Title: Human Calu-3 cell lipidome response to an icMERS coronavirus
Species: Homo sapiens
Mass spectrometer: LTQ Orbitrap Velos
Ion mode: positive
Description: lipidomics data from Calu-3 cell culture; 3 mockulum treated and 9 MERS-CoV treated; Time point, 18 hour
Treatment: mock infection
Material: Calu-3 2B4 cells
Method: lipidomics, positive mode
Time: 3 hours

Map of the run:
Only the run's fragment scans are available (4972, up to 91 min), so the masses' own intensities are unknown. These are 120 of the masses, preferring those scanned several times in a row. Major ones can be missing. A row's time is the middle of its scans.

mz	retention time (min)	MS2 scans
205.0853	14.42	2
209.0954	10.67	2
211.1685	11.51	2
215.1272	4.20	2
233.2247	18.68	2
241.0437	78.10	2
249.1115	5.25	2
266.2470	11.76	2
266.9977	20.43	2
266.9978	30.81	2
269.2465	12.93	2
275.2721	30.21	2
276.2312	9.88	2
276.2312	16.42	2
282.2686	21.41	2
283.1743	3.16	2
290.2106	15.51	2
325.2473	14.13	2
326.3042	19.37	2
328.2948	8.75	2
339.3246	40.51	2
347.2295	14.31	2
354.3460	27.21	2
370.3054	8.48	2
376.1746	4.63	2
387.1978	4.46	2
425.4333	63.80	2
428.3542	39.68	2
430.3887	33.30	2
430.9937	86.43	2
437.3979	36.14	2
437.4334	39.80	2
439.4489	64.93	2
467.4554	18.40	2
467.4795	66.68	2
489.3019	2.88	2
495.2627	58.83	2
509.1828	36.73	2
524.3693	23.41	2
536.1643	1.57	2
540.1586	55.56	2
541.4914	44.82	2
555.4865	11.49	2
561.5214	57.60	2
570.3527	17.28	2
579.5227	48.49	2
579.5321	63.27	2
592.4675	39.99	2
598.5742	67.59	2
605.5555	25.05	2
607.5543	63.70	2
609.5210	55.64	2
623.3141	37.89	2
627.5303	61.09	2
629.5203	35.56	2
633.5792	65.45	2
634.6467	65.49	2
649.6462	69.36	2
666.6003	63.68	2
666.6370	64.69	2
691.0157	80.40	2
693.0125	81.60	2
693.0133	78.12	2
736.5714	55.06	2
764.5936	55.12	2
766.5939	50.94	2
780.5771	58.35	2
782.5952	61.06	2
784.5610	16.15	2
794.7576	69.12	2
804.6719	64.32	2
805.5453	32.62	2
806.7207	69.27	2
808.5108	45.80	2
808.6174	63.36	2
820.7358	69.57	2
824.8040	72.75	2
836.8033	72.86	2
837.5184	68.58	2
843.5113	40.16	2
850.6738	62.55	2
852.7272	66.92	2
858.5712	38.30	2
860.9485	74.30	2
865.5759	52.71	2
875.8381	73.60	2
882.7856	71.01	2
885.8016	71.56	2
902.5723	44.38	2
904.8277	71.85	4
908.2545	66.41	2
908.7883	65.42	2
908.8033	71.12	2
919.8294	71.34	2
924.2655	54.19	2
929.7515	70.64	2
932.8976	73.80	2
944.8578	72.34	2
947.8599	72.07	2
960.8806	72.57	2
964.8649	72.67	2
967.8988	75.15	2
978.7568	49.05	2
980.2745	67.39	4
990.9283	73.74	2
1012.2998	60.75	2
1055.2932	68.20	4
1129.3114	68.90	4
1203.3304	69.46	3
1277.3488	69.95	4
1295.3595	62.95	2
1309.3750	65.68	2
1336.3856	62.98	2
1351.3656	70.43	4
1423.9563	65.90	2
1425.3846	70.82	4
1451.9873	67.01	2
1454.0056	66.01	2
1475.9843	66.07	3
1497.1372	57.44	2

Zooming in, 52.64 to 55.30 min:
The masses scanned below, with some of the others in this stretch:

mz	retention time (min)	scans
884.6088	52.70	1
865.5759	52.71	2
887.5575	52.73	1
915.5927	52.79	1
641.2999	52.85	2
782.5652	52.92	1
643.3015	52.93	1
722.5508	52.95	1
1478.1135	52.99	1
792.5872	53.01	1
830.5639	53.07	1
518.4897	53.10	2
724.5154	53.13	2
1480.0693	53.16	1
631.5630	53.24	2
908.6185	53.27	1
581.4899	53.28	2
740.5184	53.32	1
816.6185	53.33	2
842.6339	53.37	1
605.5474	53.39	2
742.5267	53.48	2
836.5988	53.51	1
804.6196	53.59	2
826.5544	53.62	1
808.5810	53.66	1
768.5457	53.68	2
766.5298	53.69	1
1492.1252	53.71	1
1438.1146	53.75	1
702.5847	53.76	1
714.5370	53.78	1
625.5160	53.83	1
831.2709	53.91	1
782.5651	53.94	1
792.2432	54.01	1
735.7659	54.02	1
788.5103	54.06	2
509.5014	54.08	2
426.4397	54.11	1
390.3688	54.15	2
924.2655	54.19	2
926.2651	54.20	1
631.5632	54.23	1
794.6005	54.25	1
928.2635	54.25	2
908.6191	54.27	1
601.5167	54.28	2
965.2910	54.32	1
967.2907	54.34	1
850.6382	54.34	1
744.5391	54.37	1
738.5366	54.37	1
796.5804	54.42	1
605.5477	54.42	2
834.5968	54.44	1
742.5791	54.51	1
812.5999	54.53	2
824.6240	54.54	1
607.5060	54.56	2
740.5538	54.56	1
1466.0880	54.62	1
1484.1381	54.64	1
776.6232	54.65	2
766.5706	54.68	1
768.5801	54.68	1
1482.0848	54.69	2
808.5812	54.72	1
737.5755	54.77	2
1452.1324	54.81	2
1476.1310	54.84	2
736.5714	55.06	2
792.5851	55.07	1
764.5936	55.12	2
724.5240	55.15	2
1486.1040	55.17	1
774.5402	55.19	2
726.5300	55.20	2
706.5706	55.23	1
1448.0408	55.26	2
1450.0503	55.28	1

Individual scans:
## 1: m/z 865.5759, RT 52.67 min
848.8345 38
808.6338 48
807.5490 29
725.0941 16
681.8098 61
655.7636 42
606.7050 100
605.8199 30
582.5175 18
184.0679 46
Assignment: Tentative composition C45H86O13P+. Another ion of the same compound would help confirm this. Much of the strong signal is not assigned to this ion.

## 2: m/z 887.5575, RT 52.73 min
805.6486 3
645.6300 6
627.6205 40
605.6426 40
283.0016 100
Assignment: Tentative composition C45H85NaO13P+. This scan alone may not settle the call.

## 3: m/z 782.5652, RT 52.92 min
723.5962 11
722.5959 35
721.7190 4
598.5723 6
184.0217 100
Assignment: Ion formula C44H81NO8P+; adduct and structure open.

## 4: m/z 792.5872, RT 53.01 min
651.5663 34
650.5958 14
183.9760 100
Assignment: Likely the lipid PC 38:4 (C46H84NO8P, [M+H-H2O]+). This scan alone may not settle the call. (p = 0.72)

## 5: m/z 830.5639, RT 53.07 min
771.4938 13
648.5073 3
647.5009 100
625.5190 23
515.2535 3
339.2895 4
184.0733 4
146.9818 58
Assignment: Ion C46H82NNaO8P+, likely [M+Na]+ of C46H82NO8P; structure open. (p = 0.78).
Fragment ions:
  771.4938 C43H73NaO8P+ (loss of C3H9N)
  146.9818 C2H5NaO4P+

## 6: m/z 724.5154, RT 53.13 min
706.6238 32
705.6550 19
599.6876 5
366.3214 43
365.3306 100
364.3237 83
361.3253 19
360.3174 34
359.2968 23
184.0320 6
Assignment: Tentative composition C41H73NO7P+. What was isolated is the M+2 isotope of that ion.

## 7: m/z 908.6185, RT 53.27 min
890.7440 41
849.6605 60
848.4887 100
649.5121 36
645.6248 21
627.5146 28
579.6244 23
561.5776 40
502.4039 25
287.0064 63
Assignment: Tentative composition C47H91NO13P+. Another ion of the same compound would help confirm this.

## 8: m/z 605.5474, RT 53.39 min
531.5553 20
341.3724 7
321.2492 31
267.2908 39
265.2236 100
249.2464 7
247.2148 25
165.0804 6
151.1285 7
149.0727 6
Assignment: Ion formula C39H73O4+; adduct and structure open. This scan alone may not settle the call. Much of the strong signal is not assigned to this ion.

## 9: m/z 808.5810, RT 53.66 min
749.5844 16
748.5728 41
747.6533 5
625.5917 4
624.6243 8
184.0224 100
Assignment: Tentative composition C46H83NO8P+.

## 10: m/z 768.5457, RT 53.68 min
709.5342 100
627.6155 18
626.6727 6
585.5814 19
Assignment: Tentative composition C41H80NNaO8P+. This scan alone may not settle the call.

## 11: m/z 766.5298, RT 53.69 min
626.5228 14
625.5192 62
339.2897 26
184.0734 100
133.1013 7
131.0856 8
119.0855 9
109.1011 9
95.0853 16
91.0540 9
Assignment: Small ions: 133.1013 C10H13+, 131.0856 C10H11+, 119.0855 C9H11+, 109.1011 C8H13+, 95.0853 C7H11+, 91.0540 C7H7+.

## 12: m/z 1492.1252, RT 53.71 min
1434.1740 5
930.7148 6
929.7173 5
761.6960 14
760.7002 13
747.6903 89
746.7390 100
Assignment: Tentative composition C82H161N2O16P2+. Another ion of the same compound would help confirm this. Much of the strong signal is not assigned to this ion.

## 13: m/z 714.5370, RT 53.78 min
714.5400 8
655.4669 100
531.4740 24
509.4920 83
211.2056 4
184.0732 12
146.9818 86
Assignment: Likely the lipid PC O-30:0 (C38H78NO7P, [M+Na]+). (p = 0.89).
Fragment ions:
  714.5400 C38H78NNaO7P+ precursor
  655.4669 C35H69NaO7P+ (loss of C3H9N)
  531.4740 C33H64NaO3+
  509.4920 C33H65O3+
  211.2056 C14H27O+
  146.9818 C2H5NaO4P+

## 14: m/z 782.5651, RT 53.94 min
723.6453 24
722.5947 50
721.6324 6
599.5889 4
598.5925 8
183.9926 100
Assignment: Tentative composition C44H81NO8P+. (p = 0.74). Class: Glycerophospholipids.
Fragment ions:
  598.5925 C41H76NO+
  183.9926 C7H5O4P+•

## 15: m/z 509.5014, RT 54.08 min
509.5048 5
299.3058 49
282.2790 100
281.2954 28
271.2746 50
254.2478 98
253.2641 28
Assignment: [M+H]+ of C32H64N2O2; probably N-[2-(tetradecanoylamino)ethyl]hexadecanamide, CCCCCCCCCCCCCCCC(=O)NCCNC(=O)CCCCCCCCCCCCC or a near isomer. (p = 0.79).
Fragment ions:
  509.5048 C32H65N2O2+ precursor
  299.3058 C18H39N2O+
  282.2790 C18H36NO+
  281.2954 C18H37N2+
  271.2746 C16H35N2O+
  254.2478 C16H32NO+
  253.2641 C16H33N2+

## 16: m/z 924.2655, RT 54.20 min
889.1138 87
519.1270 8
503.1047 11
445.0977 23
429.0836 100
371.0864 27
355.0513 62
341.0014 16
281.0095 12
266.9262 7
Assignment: Likely siloxane background ion. This scan alone may not settle the call. (p = 0.93)

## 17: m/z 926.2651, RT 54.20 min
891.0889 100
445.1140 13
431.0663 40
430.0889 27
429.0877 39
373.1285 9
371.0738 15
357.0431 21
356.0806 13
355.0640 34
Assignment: Likely siloxane background ion. This scan alone may not settle the call. (p = 0.93)

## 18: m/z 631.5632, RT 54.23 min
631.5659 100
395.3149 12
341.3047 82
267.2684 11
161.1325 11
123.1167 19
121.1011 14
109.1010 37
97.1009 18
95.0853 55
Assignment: Ion C41H75O4+, likely [M+H-H2O]+ of C41H76O5; structure open. (p = 0.91).
Fragment ions:
  631.5659 C41H75O4+ precursor
  395.3149 C24H43O4+
  341.3047 C21H41O3+
  267.2684 C18H35O+
  161.1325 C12H17+
  123.1167 C9H15+
  121.1011 C9H13+
  109.1010 C8H13+
  97.1009 C7H13+
  95.0853 C7H11+

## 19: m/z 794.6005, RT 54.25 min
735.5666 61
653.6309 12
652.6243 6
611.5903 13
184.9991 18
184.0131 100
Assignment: Tentative composition C46H85NO7P+. This scan alone may not settle the call. (p = 0.59).
Fragment ions:
  735.5666 C44H80O6P+ (loss of C2H5NO)
  652.6243 C41H82NO4+
  184.9991 C7H6O4P+

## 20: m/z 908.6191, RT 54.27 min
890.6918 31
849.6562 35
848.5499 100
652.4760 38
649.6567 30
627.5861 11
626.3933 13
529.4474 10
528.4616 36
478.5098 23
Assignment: Tentative composition C47H91NO13P+. Another ion of the same compound would help confirm this.

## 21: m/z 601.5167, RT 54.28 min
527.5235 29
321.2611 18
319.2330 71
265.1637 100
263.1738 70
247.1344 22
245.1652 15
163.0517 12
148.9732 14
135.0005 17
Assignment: Tentative composition C39H69O4+. This scan alone may not settle the call. Much of the strong signal is not assigned to this ion.

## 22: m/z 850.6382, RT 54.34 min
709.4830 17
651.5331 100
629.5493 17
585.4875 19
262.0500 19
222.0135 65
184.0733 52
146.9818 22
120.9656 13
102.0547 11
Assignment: Small ions: 102.0547 C4H8NO2+.

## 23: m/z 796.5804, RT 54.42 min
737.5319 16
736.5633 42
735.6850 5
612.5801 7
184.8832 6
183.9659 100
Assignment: Tentative composition C45H83NO8P+. This scan alone may not settle the call.

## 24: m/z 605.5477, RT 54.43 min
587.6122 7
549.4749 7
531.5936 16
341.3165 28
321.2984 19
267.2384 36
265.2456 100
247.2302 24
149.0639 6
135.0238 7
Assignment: Ion formula C39H73O4+; adduct and structure open. This scan alone may not settle the call. Much of the strong signal is not assigned to this ion.

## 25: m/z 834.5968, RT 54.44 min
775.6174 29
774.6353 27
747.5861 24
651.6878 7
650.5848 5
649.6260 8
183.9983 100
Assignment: Tentative composition C48H85NO8P+. This scan alone may not settle the call. Much of the strong signal is not assigned to this ion.

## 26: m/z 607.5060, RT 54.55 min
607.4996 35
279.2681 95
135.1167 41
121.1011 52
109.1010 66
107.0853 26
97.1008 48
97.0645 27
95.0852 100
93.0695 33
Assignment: Tentative composition C41H67O3+.
Fragment ions:
  279.2681 C19H35O+
  135.1167 C10H15+
  121.1011 C9H13+
  109.1010 C8H13+
  107.0853 C8H11+
  97.1008 C7H13+
  97.0645 C6H9O+
  95.0852 C7H11+
  93.0695 C7H9+

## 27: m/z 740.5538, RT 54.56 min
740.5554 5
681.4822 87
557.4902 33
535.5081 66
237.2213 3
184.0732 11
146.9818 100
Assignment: A weak lead: PC O-32:1, C40H80NO7P, [M+Na]+. (p = 0.55).
Fragment ions:
  740.5554 C40H80NNaO7P+ precursor
  681.4822 C37H71NaO7P+ (loss of C3H9N)
  557.4902 C35H66NaO3+
  146.9818 C2H5NaO4P+

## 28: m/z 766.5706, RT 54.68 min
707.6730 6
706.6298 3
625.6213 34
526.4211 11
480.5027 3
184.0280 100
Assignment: A weak lead: PC 36:3, C44H82NO8P, [M+H-H2O]+. This scan alone may not settle the call. (p = 0.67).
Fragment ions:
  526.4211 C27H61NO6P+
  184.0280 C8H9O3P+•

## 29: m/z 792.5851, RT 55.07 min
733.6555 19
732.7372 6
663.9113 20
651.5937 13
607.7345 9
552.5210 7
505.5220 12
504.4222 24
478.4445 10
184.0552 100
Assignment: Tentative composition C46H83NO7P+. This scan alone may not settle the call. Much of the strong signal is not assigned to this ion.

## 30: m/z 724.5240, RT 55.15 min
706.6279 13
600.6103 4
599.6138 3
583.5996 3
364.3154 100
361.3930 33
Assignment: Ion formula C41H75NO7P+; adduct and structure open. This scan alone may not settle the call.

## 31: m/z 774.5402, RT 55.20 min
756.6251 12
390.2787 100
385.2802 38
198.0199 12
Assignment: Tentative composition C45H77NO7P+. (p = 0.87).
Fragment ions:
  390.2787 C27H36NO+

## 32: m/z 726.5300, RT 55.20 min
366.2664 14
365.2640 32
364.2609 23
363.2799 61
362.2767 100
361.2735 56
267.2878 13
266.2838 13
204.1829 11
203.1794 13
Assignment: Unassigned.

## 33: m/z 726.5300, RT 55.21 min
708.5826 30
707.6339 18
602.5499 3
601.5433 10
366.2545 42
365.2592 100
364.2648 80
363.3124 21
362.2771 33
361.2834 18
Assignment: Tentative composition C41H75NO7P+. What was isolated is the M+2 isotope of that ion. (p = 0.83)

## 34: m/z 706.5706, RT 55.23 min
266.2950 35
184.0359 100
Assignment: A weak lead: PC O-31:0, C39H80NO7P, [M+H]+. This scan alone may not settle the call. (p = 0.66).
Fragment ions:
  184.0359 C4H11NO5P+

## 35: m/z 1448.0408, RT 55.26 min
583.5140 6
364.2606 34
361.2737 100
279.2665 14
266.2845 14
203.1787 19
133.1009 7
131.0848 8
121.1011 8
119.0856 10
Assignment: A weak lead: PE O-36:5, C41H74NO7P, [2M+H]+. Another ion of the same compound would help confirm this. (p = 0.52).
Fragment ions:
  364.2606 C18H39NO4P+
  361.2737 C23H37O3+
  266.2845 C18H36N+
  203.1787 C15H23+
  133.1009 C10H13+
  131.0848 C10H11+
  121.1011 C9H13+
  119.0856 C9H11+

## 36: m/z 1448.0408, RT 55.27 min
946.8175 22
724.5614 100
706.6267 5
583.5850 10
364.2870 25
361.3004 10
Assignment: Tentative composition C82H149N2O14P2+. Another ion of the same compound would help confirm this. Much of the strong signal is not assigned to this ion.

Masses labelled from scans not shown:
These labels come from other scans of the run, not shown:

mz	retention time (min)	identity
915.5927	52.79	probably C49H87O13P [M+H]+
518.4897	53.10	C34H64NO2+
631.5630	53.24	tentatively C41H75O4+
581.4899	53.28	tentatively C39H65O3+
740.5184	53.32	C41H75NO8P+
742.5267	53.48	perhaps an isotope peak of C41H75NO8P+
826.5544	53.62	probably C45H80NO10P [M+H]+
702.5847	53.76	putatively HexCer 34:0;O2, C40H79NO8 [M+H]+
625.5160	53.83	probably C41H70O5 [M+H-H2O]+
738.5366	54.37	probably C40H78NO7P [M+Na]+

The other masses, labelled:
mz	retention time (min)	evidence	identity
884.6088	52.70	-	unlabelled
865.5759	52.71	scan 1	tentatively C45H86O13P+ (the spectrum may be mixed)
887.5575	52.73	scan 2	tentatively C45H85NaO13P+
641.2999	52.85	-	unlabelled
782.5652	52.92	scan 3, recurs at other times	probably C44H81NO8P+ (perhaps background, or a peak's tail)
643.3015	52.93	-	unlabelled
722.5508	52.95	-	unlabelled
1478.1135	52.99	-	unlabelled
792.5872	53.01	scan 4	likely PC 38:4, C46H84NO8P [M+H-H2O]+
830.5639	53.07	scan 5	probably C46H82NO8P [M+Na]+
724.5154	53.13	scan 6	perhaps an isotope peak of C41H73NO7P+
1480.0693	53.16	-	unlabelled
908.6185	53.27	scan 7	tentatively C47H91NO13P+
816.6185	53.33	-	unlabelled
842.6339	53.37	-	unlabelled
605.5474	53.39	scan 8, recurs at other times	probably C39H73O4+ (the spectrum may be mixed) (perhaps background, or a peak's tail)
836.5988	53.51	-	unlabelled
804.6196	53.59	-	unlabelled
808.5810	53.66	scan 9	tentatively C46H83NO8P+
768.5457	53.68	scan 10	tentatively C41H80NNaO8P+
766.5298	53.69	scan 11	unlabelled
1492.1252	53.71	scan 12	tentatively C82H161N2O16P2+ (the spectrum may be mixed)
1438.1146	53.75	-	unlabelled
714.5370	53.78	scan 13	likely PC O-30:0, C38H78NO7P [M+Na]+
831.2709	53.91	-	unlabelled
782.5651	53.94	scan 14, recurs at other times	tentatively C44H81NO8P+ (perhaps background, or a peak's tail)
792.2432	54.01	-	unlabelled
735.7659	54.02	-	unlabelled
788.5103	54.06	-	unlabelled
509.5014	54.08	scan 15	likely N-[2-(tetradecanoylamino)ethyl]hexadecanamide or an isomer, C32H64N2O2 [M+H]+, usually a lab contaminant
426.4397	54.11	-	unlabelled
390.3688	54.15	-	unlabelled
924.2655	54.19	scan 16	probably a siloxane background ion
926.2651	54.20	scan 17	probably a siloxane background ion
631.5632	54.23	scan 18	probably C41H76O5 [M+H-H2O]+
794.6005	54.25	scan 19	tentatively C46H85NO7P+
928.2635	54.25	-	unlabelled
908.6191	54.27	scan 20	tentatively C47H91NO13P+
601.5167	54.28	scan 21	tentatively C39H69O4+ (the spectrum may be mixed)
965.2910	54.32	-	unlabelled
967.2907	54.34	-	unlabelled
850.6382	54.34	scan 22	unlabelled
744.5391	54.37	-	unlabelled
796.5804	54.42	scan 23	tentatively C45H83NO8P+
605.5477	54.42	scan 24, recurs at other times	probably C39H73O4+ (the spectrum may be mixed) (perhaps background, or a peak's tail)
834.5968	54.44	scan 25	tentatively C48H85NO8P+ (the spectrum may be mixed)
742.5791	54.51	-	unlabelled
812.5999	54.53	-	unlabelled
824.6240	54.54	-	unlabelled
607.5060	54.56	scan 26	tentatively C41H67O3+
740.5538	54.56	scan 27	tentatively PC O-32:1, C40H80NO7P [M+Na]+
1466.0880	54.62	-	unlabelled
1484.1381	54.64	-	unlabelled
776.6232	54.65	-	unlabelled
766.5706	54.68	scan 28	tentatively PC 36:3, C44H82NO8P [M+H-H2O]+
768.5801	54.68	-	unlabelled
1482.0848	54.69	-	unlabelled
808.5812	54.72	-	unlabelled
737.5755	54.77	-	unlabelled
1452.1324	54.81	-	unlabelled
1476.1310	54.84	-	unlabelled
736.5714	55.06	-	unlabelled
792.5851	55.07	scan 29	tentatively C46H83NO7P+ (the spectrum may be mixed)
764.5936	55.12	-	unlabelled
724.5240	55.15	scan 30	probably C41H75NO7P+
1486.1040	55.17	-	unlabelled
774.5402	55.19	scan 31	tentatively C45H77NO7P+
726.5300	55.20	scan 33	perhaps an isotope peak of C41H75NO7P+
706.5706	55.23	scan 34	tentatively PC O-31:0, C39H80NO7P [M+H]+
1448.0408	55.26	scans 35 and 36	tentatively PE O-36:5, C41H74NO7P [2M+H]+
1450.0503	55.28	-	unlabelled